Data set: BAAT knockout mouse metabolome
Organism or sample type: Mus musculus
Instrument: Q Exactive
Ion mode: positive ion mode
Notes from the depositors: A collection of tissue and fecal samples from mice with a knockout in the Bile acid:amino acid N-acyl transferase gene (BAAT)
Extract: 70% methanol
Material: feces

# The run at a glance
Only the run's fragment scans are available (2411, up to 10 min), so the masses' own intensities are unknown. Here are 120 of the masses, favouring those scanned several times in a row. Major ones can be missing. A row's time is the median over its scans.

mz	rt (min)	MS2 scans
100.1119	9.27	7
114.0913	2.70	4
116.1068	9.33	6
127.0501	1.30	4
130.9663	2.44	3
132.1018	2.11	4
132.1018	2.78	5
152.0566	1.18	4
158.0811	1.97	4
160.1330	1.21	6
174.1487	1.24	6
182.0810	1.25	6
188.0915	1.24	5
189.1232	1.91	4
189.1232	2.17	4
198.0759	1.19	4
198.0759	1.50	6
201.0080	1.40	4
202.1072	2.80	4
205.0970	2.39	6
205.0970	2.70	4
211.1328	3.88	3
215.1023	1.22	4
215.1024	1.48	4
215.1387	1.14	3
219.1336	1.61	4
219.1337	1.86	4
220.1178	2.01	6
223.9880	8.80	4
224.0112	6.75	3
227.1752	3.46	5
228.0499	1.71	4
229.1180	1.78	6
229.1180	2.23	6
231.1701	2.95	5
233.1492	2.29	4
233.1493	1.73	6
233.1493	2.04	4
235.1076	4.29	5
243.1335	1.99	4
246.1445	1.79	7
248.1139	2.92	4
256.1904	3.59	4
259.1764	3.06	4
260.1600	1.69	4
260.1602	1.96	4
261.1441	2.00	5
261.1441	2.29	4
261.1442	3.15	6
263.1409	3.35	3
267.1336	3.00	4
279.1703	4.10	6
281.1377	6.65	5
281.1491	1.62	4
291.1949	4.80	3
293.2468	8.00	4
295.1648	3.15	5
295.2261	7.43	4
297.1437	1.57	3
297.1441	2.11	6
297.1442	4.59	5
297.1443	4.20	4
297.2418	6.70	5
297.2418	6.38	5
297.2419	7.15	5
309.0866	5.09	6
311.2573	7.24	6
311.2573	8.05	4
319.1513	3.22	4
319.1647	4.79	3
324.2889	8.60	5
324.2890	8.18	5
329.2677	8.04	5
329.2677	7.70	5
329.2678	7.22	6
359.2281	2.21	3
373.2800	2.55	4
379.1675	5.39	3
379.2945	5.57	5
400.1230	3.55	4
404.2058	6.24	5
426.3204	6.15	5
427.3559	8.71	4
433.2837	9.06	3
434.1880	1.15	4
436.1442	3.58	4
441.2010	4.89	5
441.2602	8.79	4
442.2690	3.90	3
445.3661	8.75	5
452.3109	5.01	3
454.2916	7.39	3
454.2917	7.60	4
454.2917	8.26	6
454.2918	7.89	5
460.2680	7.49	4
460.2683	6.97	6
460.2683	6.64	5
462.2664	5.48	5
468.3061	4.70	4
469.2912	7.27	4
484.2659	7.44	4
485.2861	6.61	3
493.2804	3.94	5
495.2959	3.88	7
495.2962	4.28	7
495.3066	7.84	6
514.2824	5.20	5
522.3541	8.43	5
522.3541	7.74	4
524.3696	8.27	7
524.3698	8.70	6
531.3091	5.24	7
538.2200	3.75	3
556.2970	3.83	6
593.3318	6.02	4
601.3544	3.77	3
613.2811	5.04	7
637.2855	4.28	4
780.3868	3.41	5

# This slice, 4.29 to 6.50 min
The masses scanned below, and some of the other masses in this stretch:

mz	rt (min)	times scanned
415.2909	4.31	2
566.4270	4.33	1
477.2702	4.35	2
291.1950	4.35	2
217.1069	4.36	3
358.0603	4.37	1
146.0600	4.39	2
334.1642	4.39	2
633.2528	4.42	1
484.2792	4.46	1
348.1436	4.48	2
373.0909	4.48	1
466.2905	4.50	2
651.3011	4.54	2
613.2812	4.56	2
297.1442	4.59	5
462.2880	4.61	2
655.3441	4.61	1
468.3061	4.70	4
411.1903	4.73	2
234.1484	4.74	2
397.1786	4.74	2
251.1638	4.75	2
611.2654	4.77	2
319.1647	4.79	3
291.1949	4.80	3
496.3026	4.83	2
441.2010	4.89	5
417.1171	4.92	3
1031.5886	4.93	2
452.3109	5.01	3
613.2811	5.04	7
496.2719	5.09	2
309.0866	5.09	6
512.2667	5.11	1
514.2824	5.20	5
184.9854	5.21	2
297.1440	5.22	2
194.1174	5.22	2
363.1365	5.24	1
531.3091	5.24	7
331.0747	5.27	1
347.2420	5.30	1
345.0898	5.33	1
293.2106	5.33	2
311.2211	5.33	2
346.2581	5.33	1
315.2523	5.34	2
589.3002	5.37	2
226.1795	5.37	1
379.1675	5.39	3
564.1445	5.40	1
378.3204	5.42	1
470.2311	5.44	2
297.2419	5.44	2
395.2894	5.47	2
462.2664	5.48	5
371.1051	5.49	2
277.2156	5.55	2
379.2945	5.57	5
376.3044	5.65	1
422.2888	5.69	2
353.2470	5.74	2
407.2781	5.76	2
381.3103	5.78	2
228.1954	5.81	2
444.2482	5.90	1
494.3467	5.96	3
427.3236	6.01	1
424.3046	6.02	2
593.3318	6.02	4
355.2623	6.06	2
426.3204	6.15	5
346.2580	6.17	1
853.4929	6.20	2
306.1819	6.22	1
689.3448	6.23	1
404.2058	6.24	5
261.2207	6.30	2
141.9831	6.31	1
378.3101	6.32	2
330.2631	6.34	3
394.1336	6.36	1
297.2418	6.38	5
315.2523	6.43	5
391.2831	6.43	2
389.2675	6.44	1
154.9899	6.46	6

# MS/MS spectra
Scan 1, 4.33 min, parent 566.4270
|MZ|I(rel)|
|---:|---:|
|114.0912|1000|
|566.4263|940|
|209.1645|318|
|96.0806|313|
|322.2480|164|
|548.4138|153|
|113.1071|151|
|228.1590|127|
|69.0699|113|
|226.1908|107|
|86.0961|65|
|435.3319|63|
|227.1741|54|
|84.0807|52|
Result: Tentative composition C30H56N5O5+. Class: Lactams.
Assigned peaks: 566.4263 = C30H56N5O5+ (precursor) | 435.3319 = C24H43N4O3+ | 322.2480 = C18H32N3O2+ | 228.1590 = C12H22NO3+ | 227.1741 = C12H23N2O2+ | 226.1908 = C12H24N3O+ | 209.1645 = C12H21N2O+ | 114.0912 = C6H12NO+ | 113.1071 = C6H13N2+ | 96.0806 = C6H10N+ | 86.0961 = C5H12N+ | 84.0807 = C5H10N+ | 69.0699 = C5H9+
Candidates for C30H55N5O5 [M+H]+, with the chance of each: 0.48 O=C1CCCCCNC(=O)CCCCCNC(=O)CCCCCNC(=O)CCCCCNC(=O)CCCCCN1 | 0.52 not listed

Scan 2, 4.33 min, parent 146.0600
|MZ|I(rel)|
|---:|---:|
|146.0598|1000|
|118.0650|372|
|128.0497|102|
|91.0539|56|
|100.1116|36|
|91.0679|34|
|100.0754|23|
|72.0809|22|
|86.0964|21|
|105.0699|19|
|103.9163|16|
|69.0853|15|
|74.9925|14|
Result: The ion is C9H8NO+. A better scan would help confirm this.
Assigned peaks: 146.0598 = C9H8NO+ (precursor) | 128.0497 = C9H6N+ | 118.0650 = C8H8N+ | 91.0539 = C7H7+

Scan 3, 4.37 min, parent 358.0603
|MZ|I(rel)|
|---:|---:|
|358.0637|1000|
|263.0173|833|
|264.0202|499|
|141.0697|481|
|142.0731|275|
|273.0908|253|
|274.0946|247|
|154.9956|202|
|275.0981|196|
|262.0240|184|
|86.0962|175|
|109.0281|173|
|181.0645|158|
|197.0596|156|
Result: Reads as metal adduct ion.

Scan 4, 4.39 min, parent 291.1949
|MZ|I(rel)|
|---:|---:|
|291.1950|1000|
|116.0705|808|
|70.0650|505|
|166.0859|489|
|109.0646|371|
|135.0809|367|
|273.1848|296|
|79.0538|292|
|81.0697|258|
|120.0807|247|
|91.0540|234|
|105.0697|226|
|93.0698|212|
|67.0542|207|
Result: Mass differences fit H2O to 273.1848. By mass alone: 109.0646 C7H9O+, 105.0697 C8H9+, 93.0698 C7H9+, 91.0540 C7H7+, 81.0697 C6H9+, 79.0538 C6H7+, 70.0650 C4H8N+, 67.0542 C5H7+. Commonly read as 91.0540 (benzyl or tropylium), 70.0650 (proline immonium), though other structures fit. No confident formula. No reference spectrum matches.

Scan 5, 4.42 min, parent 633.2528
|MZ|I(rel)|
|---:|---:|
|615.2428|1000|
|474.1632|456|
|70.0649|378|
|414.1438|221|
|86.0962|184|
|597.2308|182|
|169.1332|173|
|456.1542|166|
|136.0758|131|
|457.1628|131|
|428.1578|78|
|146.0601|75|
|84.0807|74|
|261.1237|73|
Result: Ion C33H37N4O9+, likely [M+H]+ of C33H36N4O9; structure open. A better scan would help confirm this.
Assigned peaks: 615.2428 = C33H35N4O8+ | 474.1632 = C23H26N2O9+• | 457.1628 = C28H25O6+ | 456.1542 = C26H22N3O5+ | 414.1438 = C24H20N3O4+ | 261.1237 = C14H17N2O3+ | 169.1332 = C9H17N2O+ | 146.0601 = C9H8NO+ | 136.0758 = C8H10NO+ | 86.0962 = C5H12N+ | 84.0807 = C5H10N+ | 70.0649 = C4H8N+

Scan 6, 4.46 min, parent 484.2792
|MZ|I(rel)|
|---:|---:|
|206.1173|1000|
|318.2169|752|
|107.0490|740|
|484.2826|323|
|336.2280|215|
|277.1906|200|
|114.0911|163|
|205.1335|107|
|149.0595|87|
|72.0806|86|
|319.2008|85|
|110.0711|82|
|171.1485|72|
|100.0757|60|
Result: [M+H]+ of C27H37N3O5; best candidate, uncertain: CC(=O)NCCCCN(CCCNC(=O)CCc1ccc(O)cc1)C(=O)CCc1ccc(O)cc1.
Assigned peaks: 484.2826 = C27H38N3O5+ (precursor) | 336.2280 = C18H30N3O3+ | 319.2008 = C18H27N2O3+ | 318.2169 = C18H28N3O2+ | 277.1906 = C16H25N2O2+ | 206.1173 = C12H16NO2+ | 205.1335 = C12H17N2O+ | 171.1485 = C9H19N2O+ | 149.0595 = C9H9O2+ | 114.0911 = C6H12NO+ | 110.0711 = C5H8N3+ | 107.0490 = C7H7O+ | 100.0757 = C5H10NO+ | 72.0806 = C4H10N+
Candidates for C27H37N3O5 [M+H]+, with the chance of each: 0.65 CC(=O)NCCCCN(CCCNC(=O)CCc1ccc(O)cc1)C(=O)CCc1ccc(O)cc1 | 0.35 not listed

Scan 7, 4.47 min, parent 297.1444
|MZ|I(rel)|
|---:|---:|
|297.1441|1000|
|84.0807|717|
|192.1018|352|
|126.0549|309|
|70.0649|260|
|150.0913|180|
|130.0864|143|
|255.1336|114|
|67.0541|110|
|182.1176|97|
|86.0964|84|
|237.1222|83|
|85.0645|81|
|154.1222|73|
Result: Tentative composition C14H21N2O5+.
Assigned peaks: 297.1441 = C14H21N2O5+ (precursor) | 255.1336 = C12H19N2O4+ | 237.1222 = C12H17N2O3+ | 192.1018 = C11H14NO2+ | 182.1176 = C10H16NO2+ | 154.1222 = C9H16NO+ | 150.0913 = C9H12NO+ | 130.0864 = C6H12NO2+ | 126.0549 = C6H8NO2+ | 86.0964 = C5H12N+ | 85.0645 = C5H9O+ | 84.0807 = C5H10N+ | 70.0649 = C4H8N+ | 67.0541 = C5H7+

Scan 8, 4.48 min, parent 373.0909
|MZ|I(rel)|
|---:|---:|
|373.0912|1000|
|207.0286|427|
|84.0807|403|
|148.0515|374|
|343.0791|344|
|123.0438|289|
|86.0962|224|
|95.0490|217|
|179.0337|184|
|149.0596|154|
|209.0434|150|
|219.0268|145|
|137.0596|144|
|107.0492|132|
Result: By mass alone: 137.0596 C8H9O2+, 123.0438 C7H7O2+, 107.0492 C7H7O+, 95.0490 C6H7O+, 86.0962 C5H12N+, 84.0807 C5H10N+. Commonly read as 86.0962 (leucine or isoleucine immonium), 84.0807 (lysine or pipecolate immonium), though other structures fit. Ranked ion formulas (unconfirmed): C11H21N2O10S+, score 0.09. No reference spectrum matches.

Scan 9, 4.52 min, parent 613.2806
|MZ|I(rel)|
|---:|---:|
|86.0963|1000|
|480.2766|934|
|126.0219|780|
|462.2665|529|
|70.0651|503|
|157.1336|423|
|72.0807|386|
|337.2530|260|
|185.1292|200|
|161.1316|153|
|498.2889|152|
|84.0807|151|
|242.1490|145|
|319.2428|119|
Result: [M+NH4]+ of C26H45NO10S2; a weak lead is 3-Sulfocholyltaurine, CC(CCC(=O)NCCS(=O)(=O)O)C1CCC2C3C(O)CC4CC(OS(=O)(=O)O)CCC4(C)C3CC(O)C12C or something close to it. Class: Steroids and steroid derivatives.
Assigned peaks: 498.2889 = C23H48NO6S2+ | 337.2530 = C24H33O+ | 161.1316 = C12H17+ | 157.1336 = C8H17N2O+ | 126.0219 = C2H8NO3S+ | 86.0963 = C5H12N+ | 84.0807 = C5H10N+ | 72.0807 = C4H10N+ | 70.0651 = C4H8N+
Candidates for C26H45NO10S2 [M+NH4]+, with the chance of each: 0.16 3-Sulfocholyltaurine, CC(CCC(=O)NCCS(=O)(=O)O)C1CCC2C3C(O)CC4CC(OS(=O)(=O)O)CCC4(C)C3CC(O)C12C | 0.08 CC(CCC(=O)NCCS(=O)(=O)O)C1CCC2C3C(OS(=O)(=O)O)CC4CC(O)CCC4(C)C3CC(O)C12C | 0.05 CC(CCC(=O)NCCS(=O)(=O)O)C1CCC2C3C(OS(=O)(=O)O)C(O)C4CC(O)CCC4(C)C3CCC12C | 0.71 not listed

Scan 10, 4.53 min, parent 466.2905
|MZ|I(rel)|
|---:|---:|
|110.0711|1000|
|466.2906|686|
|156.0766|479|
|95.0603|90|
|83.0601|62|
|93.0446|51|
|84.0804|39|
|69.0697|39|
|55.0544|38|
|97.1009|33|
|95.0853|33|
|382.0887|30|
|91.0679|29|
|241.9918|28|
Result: Tentative composition C24H40N3O6+. Class: Carboxylic acids and derivatives.
Assigned peaks: 466.2906 = C24H40N3O6+ (precursor) | 156.0766 = C6H10N3O2+ | 110.0711 = C5H8N3+ | 95.0603 = C5H7N2+ | 93.0446 = C5H5N2+ | 83.0601 = C4H7N2+

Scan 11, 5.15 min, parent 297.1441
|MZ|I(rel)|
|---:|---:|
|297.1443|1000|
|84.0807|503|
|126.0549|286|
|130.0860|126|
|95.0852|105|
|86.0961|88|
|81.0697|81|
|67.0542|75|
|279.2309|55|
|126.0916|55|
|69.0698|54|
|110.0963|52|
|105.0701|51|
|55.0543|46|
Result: Ion C14H21N2O5+, likely [M+H]+ of C14H20N2O5; structure open. Class: Carboxylic acids and derivatives.
Assigned peaks: 297.1443 = C14H21N2O5+ (precursor) | 130.0860 = C6H12NO2+ | 126.0916 = C7H12NO+ | 126.0549 = C6H8NO2+ | 110.0963 = C7H12N+ | 105.0701 = C8H9+ | 95.0852 = C7H11+ | 86.0961 = C5H12N+ | 84.0807 = C5H10N+ | 81.0697 = C6H9+ | 69.0698 = C5H9+ | 67.0542 = C5H7+ | 55.0543 = C4H7+
Candidates, with the chance of each: 0.07 CC(=O)NC(CCCCn1ccc(=O)c(O)c1C)C(=O)O as [M+H]+ (in silico) | 0.06 CC(=O)NC(CCCCn1cc(O)c(=O)cc1C)C(=O)O as [M+H]+ (in silico) | 0.05 CC(=O)NC(CCCC[n+]1cc(O)cc(CO)c1)C(=O)O as [M]+ | 0.82 not listed

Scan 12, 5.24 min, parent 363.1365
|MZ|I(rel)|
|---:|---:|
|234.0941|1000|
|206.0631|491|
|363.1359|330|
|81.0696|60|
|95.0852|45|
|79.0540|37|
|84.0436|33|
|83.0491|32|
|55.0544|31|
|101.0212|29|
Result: Tentative composition C18H23N2O4S+.
Assigned peaks: 363.1359 = C18H23N2O4S+ (precursor) | 234.0941 = C13H16NOS+ | 206.0631 = C11H12NOS+ | 95.0852 = C7H11+ | 81.0696 = C6H9+

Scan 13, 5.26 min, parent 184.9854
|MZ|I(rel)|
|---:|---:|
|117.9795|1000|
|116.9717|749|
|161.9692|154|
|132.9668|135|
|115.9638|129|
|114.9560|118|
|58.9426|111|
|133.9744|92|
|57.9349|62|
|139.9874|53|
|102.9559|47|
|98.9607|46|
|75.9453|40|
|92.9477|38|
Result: Reads as inorganic or metal-containing ion.

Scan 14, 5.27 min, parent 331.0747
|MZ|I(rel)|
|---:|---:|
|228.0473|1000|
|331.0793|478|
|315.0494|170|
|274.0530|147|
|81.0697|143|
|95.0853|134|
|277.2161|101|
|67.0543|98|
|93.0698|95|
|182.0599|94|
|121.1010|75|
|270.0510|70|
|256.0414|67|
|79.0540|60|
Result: By mass alone: 121.1010 C9H13+, 95.0853 C7H11+, 93.0698 C7H9+, 81.0697 C6H9+, 79.0540 C6H7+, 67.0543 C5H7+. Ranked ion formulas (unconfirmed): C16H15N2O4S+, score 0.15. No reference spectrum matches.

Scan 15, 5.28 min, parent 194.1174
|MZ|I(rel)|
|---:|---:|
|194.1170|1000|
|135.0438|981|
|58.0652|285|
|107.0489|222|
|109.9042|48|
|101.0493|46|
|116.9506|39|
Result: [M]+ of C11H16NO2; best candidate, uncertain: (4-carboxyphenyl)methyl-trimethylazanium, C[N+](C)(C)Cc1ccc(C(=O)O)cc1.
Assigned peaks: 194.1170 = C11H16NO2+ (precursor) | 135.0438 = C8H7O2+ | 107.0489 = C7H7O+ | 58.0652 = C3H8N+
Candidates for C11H16NO2 [M]+, with the chance of each: 0.57 (4-carboxyphenyl)methyl-trimethylazanium, C[N+](C)(C)Cc1ccc(C(=O)O)cc1 | 0.06 (3-carboxyphenyl)methyl-trimethylazanium, C[N+](C)(C)Cc1cccc(C(=O)O)c1 | 0.37 not listed

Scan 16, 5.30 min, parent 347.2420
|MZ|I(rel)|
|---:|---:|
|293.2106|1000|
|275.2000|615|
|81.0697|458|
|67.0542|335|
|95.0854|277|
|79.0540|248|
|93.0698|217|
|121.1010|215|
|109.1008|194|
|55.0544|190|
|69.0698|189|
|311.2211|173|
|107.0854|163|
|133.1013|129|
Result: Ion C18H35O6+, likely [M+H]+ of C18H34O6; structure open. Class: Fatty Acyls.
Assigned peaks: 311.2211 = C18H31O4+ | 293.2106 = C18H29O3+ | 275.2000 = C18H27O2+ | 133.1013 = C10H13+ | 121.1010 = C9H13+ | 109.1008 = C8H13+ | 107.0854 = C8H11+ | 95.0854 = C7H11+ | 93.0698 = C7H9+ | 81.0697 = C6H9+ | 79.0540 = C6H7+ | 69.0698 = C5H9+ | 67.0542 = C5H7+ | 55.0544 = C4H7+

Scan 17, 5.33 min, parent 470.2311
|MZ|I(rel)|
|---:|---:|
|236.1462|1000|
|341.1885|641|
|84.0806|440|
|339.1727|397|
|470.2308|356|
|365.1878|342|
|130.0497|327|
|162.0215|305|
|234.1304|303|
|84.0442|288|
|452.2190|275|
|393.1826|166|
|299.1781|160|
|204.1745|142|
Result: Tentative composition C22H36N3O6S+. Class: Carboxylic acids and derivatives.
Assigned peaks: 470.2308 = C22H36N3O6S+ (precursor) | 452.2190 = C22H34N3O5S+ | 393.1826 = C20H29N2O4S+ | 365.1878 = C19H29N2O3S+ | 341.1885 = C17H29N2O3S+ | 339.1727 = C17H27N2O3S+ | 299.1781 = C15H27N2O2S+ | 236.1462 = C14H22NS+ | 234.1304 = C14H20NS+ | 204.1745 = C14H22N+ | 162.0215 = C5H8NO3S+ | 130.0497 = C5H8NO3+ | 84.0806 = C5H10N+ | 84.0442 = C4H6NO+

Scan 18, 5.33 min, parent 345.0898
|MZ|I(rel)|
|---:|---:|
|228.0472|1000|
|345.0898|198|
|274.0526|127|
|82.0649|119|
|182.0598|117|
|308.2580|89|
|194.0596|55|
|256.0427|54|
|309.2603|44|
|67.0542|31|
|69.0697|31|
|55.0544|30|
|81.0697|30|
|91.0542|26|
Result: Ion C17H17N2O4S+, likely [M+H]+ of C17H16N2O4S; structure open.
Assigned peaks: 345.0898 = C17H17N2O4S+ (precursor) | 274.0526 = C14H12NO3S+ | 256.0427 = C14H10NO2S+ | 228.0472 = C13H10NOS+ | 194.0596 = C13H8NO+ | 182.0598 = C12H8NO+ | 82.0649 = C5H8N+

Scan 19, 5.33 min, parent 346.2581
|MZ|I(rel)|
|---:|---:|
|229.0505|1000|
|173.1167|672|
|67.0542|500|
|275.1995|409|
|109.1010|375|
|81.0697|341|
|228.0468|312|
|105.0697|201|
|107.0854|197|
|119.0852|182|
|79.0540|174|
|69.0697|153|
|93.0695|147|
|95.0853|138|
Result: Ion C18H36NO5+, likely [M+NH4]+ of C18H32O5; structure open. Class: Fatty Acyls.
Assigned peaks: 275.1995 = C18H27O2+ | 173.1167 = C9H17O3+ | 119.0852 = C9H11+ | 109.1010 = C8H13+ | 107.0854 = C8H11+ | 105.0697 = C8H9+ | 95.0853 = C7H11+ | 93.0695 = C7H9+ | 81.0697 = C6H9+ | 79.0540 = C6H7+ | 69.0697 = C5H9+ | 67.0542 = C5H7+

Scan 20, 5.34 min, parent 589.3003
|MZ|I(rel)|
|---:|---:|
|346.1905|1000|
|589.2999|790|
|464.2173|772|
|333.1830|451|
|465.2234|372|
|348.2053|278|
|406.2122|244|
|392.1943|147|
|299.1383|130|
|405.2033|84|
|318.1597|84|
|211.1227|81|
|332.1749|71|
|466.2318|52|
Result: Ion C33H41N4O6+, likely [M+H]+ of C33H40N4O6; structure open. Class: Tetrapyrroles and derivatives.
Assigned peaks: 589.2999 = C33H41N4O6+ (precursor) | 466.2318 = C26H32N3O5+ | 464.2173 = C26H30N3O5+ | 406.2122 = C24H28N3O3+ | 392.1943 = C20H28N2O6+• | 348.2053 = C22H26N3O+ | 346.1905 = C22H24N3O+ | 333.1830 = C21H23N3O+• | 332.1749 = C21H22N3O+ | 318.1597 = C20H20N3O+ | 299.1383 = C17H19N2O3+ | 211.1227 = C14H15N2+
Candidates for C33H40N4O6 [M+H]+, with the chance of each: 0.10 CC=C1C(=CC2=NC(=Cc3[nH]c(CC4NC(=O)C(CC)=C4C)c(C)c3CCC(=O)O)C(CCC(=O)O)=C2C)NC(=O)C1C (in silico) | 0.90 not listed

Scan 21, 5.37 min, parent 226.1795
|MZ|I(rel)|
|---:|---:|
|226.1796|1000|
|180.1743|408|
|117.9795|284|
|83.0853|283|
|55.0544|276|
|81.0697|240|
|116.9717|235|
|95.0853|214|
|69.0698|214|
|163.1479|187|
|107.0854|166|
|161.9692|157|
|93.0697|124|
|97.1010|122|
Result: Tentative composition C13H24NO2+.
Assigned peaks: 226.1796 = C13H24NO2+ (precursor) | 180.1743 = C12H22N+ | 163.1479 = C12H19+ | 107.0854 = C8H11+ | 97.1010 = C7H13+ | 95.0853 = C7H11+ | 93.0697 = C7H9+ | 83.0853 = C6H11+ | 81.0697 = C6H9+ | 69.0698 = C5H9+ | 55.0544 = C4H7+
Candidates for C13H25NO3 [M+H-H2O]+, with the chance of each: 0.11 13-amino-13-oxotridecanoic acid, NC(=O)CCCCCCCCCCCC(=O)O (in silico) | 0.89 not listed

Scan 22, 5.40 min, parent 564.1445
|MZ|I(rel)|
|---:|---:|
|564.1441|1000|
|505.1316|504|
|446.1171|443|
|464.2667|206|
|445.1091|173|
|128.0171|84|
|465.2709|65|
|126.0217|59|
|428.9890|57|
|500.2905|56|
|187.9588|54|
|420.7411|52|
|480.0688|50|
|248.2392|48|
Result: No confident formula. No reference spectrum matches.

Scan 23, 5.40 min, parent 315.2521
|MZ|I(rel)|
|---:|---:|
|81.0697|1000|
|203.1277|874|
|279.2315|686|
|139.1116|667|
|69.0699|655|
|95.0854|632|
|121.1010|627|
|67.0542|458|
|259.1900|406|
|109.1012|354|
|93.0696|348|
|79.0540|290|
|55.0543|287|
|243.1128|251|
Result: Tentatively the lipid FA 18:1;O2 (C18H34O4, [M+H]+).
Assigned peaks: 279.2315 = C18H31O2+ | 259.1900 = C14H27O4+ | 203.1277 = C10H19O4+ | 139.1116 = C9H15O+ | 121.1010 = C9H13+ | 109.1012 = C8H13+ | 95.0854 = C7H11+ | 93.0696 = C7H9+ | 81.0697 = C6H9+ | 79.0540 = C6H7+ | 69.0699 = C5H9+ | 67.0542 = C5H7+ | 55.0543 = C4H7+

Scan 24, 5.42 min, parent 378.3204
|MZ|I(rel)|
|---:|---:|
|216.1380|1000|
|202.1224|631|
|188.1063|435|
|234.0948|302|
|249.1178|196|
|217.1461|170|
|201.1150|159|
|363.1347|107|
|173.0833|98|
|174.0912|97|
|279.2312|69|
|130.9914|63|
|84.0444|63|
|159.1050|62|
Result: Tentative composition C20H44NO5+. A better scan would help confirm this. Some main peaks are unassigned, so the spectrum may be mixed.

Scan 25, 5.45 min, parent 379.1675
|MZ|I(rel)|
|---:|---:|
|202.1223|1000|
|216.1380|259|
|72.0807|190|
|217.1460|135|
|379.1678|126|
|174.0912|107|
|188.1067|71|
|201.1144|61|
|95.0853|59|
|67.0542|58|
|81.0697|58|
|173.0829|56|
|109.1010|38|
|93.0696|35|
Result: Ranked ion formulas (unconfirmed): C19H27N2O4S+, score 0.51. If right, neutral C19H26N2O4S, [M+H]+. Assuming C19H27N2O4S+: assigned ions: 216.1380 C14H18NO+, 202.1223 C13H16NO+, 188.1067 C12H14NO+, 174.0912 C11H12NO+, 95.0853 C7H11+, 81.0697 C6H9+, 72.0807 C4H10N+, 67.0542 C5H7+. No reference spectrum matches.

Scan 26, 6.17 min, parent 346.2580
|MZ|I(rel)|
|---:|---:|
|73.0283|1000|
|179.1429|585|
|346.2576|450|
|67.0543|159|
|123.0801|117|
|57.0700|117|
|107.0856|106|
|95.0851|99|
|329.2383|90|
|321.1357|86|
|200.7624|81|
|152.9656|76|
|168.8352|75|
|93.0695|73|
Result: The ion is C18H36NO5+. A better scan would help confirm this.
Assigned peaks: 346.2576 = C18H36NO5+ (precursor) | 179.1429 = C12H19O+ | 123.0801 = C8H11O+ | 107.0856 = C8H11+ | 95.0851 = C7H11+ | 93.0695 = C7H9+ | 73.0283 = C3H5O2+ | 67.0543 = C5H7+ | 57.0700 = C4H9+

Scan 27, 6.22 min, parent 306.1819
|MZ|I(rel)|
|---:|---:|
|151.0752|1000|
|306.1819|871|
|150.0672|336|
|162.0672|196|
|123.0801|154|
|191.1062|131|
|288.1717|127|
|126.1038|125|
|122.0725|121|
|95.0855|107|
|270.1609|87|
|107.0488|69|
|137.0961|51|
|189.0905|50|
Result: Mass differences fit H2O to 288.1717. By mass alone: 151.0752 C9H11O2+, 137.0961 C9H13O+, 123.0801 C8H11O+, 107.0488 C7H7O+, 95.0855 C7H11+. Ranked ion formulas (unconfirmed): C14H29NO4P+, score 0.11. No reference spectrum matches.

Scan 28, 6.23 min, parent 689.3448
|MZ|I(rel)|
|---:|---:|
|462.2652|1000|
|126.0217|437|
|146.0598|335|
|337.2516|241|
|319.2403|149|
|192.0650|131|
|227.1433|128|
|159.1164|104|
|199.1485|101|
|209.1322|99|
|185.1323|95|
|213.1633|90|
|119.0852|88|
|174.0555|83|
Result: By mass alone: 159.1164 C12H15+, 119.0852 C9H11+. No confident formula. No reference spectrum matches.

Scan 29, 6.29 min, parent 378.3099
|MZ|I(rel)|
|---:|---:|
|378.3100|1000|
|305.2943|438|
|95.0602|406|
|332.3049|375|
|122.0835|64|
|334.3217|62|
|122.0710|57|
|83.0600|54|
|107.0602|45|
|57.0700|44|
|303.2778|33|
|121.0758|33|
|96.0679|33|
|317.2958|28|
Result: Tentative composition C22H40N3O2+. A better scan would help confirm this.
Assigned peaks: 378.3100 = C22H40N3O2+ (precursor) | 334.3217 = C21H40N3+ | 332.3049 = C21H38N3+ | 317.2958 = C21H37N2+ | 305.2943 = C20H37N2+ | 303.2778 = C20H35N2+ | 122.0835 = C7H10N2+• | 122.0710 = C6H8N3+ | 121.0758 = C7H9N2+ | 107.0602 = C6H7N2+ | 95.0602 = C5H7N2+ | 83.0600 = C4H7N2+ | 57.0700 = C4H9+
Candidates for C22H39N3O2 [M+H]+, with the chance of each: 0.06 CCCCCCC=CCCCCCCCCNC(Cc1cnc[nH]1)C(=O)O (in silico) | 0.05 CCCCCCCCCCCCCCCC1NC(C(=O)O)Cc2[nH]cnc21 (in silico) | 0.89 not listed

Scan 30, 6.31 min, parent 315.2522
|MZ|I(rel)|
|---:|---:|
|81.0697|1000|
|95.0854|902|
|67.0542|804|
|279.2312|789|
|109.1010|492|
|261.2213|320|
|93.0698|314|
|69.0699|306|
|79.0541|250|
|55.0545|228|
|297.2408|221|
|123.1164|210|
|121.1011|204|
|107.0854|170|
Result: Tentatively the lipid FA 18:1;O2 (C18H34O4, [M+H]+).
Assigned peaks: 297.2408 = C18H33O3+ | 279.2312 = C18H31O2+ | 261.2213 = C18H29O+ | 123.1164 = C9H15+ | 121.1011 = C9H13+ | 109.1010 = C8H13+ | 107.0854 = C8H11+ | 95.0854 = C7H11+ | 93.0698 = C7H9+ | 81.0697 = C6H9+ | 79.0541 = C6H7+ | 69.0699 = C5H9+ | 67.0542 = C5H7+ | 55.0545 = C4H7+

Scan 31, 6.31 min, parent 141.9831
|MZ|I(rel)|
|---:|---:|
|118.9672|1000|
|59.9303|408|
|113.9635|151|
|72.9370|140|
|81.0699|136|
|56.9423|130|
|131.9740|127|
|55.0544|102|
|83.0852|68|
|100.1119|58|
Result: Reads as inorganic or metal-containing ion.

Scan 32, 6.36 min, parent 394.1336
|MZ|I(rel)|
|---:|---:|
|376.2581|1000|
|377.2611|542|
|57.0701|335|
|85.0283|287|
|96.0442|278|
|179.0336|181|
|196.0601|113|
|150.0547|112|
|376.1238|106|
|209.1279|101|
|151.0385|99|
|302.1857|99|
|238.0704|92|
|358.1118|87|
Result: The ion is C15H24NO11+.

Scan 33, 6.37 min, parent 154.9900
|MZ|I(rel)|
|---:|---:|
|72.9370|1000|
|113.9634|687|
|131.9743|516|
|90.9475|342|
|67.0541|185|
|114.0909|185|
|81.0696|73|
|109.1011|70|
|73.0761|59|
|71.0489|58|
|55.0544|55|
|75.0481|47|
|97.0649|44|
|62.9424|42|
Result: Probably not a sample metabolite as such: iron adduct ion, FeC4H7N2O+.

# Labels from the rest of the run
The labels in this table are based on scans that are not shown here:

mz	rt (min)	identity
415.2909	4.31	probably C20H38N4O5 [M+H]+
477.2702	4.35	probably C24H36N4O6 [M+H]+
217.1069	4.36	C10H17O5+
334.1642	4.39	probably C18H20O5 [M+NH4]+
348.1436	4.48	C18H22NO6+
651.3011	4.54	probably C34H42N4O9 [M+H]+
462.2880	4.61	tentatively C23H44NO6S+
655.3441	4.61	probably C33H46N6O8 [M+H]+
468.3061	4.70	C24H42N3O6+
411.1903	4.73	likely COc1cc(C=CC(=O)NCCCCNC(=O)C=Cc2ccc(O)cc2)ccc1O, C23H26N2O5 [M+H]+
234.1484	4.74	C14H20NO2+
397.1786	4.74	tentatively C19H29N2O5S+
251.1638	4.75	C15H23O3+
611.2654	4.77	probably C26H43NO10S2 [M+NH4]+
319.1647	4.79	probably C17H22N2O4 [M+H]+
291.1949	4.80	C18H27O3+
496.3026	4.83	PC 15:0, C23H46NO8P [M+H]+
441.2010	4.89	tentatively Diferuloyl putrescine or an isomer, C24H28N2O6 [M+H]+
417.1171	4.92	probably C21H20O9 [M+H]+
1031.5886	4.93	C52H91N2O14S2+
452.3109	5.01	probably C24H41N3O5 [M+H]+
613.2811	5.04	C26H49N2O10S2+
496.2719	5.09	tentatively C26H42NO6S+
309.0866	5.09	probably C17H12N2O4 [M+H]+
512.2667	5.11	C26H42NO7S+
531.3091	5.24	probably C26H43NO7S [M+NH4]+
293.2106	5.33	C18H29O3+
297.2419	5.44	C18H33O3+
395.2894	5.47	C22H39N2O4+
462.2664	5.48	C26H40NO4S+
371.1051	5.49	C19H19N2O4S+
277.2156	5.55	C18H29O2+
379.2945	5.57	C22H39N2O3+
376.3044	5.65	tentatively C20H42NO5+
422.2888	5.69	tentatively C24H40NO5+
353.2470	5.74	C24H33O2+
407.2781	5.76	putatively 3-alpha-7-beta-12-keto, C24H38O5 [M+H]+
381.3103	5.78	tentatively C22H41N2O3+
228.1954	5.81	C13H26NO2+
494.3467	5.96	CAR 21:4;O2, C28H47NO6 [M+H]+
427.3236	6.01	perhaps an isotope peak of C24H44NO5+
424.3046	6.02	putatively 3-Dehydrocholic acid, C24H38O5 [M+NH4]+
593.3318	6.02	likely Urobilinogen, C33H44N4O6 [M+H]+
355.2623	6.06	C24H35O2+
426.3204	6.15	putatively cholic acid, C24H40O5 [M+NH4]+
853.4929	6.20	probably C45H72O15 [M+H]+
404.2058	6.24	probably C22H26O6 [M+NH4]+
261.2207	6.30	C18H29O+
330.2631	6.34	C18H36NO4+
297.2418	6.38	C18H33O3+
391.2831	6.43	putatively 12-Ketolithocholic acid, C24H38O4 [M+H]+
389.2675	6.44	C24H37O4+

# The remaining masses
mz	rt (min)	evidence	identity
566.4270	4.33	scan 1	tentatively C30H56N5O5+
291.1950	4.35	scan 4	unknown
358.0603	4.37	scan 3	probably a metal adduct ion
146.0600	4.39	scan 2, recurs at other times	probably C9H8NO+ (perhaps background, or a peak's tail)
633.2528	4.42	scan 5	probably C33H36N4O9 [M+H]+
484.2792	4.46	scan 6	tentatively CC(=O)NCCCCN(CCCNC(=O)CCc1ccc(O)cc1)C(=O)CCc1ccc(O)cc1, C27H37N3O5 [M+H]+
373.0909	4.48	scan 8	unknown
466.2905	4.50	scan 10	tentatively C24H40N3O6+
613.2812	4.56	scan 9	tentatively 3-Sulfocholyltaurine or an isomer, C26H45NO10S2 [M+NH4]+
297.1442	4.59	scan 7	tentatively C14H21N2O5+
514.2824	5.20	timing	probably [M+H]+ of the molecule that gives 531.3091 (C26H43NO7S)
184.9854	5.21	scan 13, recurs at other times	probably an inorganic or metal-containing ion (perhaps background, or a peak's tail)
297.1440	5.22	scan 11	probably C14H20N2O5 [M+H]+
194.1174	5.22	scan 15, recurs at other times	tentatively (4-carboxyphenyl)methyl-trimethylazanium, C11H16NO2 [M]+, usually a lab contaminant (perhaps background, or a peak's tail)
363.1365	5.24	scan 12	tentatively C18H23N2O4S+
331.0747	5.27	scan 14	unknown
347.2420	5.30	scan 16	probably C18H34O6 [M+H]+
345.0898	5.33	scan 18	probably C17H16N2O4S [M+H]+
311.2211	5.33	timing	probably [M+H-2H2O]+ of the molecule that gives 347.2420 (C18H34O6)
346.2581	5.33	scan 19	probably C18H32O5 [M+NH4]+
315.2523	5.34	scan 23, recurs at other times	tentatively FA 18:1;O2, C18H34O4 [M+H]+ (perhaps background, or a peak's tail)
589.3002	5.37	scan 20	probably C33H40N4O6 [M+H]+
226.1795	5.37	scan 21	tentatively C13H24NO2+
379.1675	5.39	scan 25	unknown
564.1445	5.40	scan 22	unknown
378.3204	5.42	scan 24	tentatively C20H44NO5+ (the spectrum may be mixed)
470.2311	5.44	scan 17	tentatively C22H36N3O6S+
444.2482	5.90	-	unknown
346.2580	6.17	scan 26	probably C18H36NO5+
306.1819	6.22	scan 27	unknown
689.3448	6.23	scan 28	unknown
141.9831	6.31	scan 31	probably an inorganic or metal-containing ion
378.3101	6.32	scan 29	tentatively C22H40N3O2+
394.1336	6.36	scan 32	probably C15H24NO11+
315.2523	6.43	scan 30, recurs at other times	tentatively FA 18:1;O2, C18H34O4 [M+H]+ (perhaps background, or a peak's tail)
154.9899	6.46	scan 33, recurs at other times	probably an iron adduct ion (perhaps background, or a peak's tail)

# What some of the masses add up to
- At 5.24 min, 2 masses probably come from one molecule, C26H43NO7S: 531.3091 [M+NH4]+ and 514.2824 [M+H]+.
- At 5.30 min, 2 masses probably come from one molecule, C18H34O6: 347.2420 [M+H]+ and 311.2211 [M+H-2H2O]+.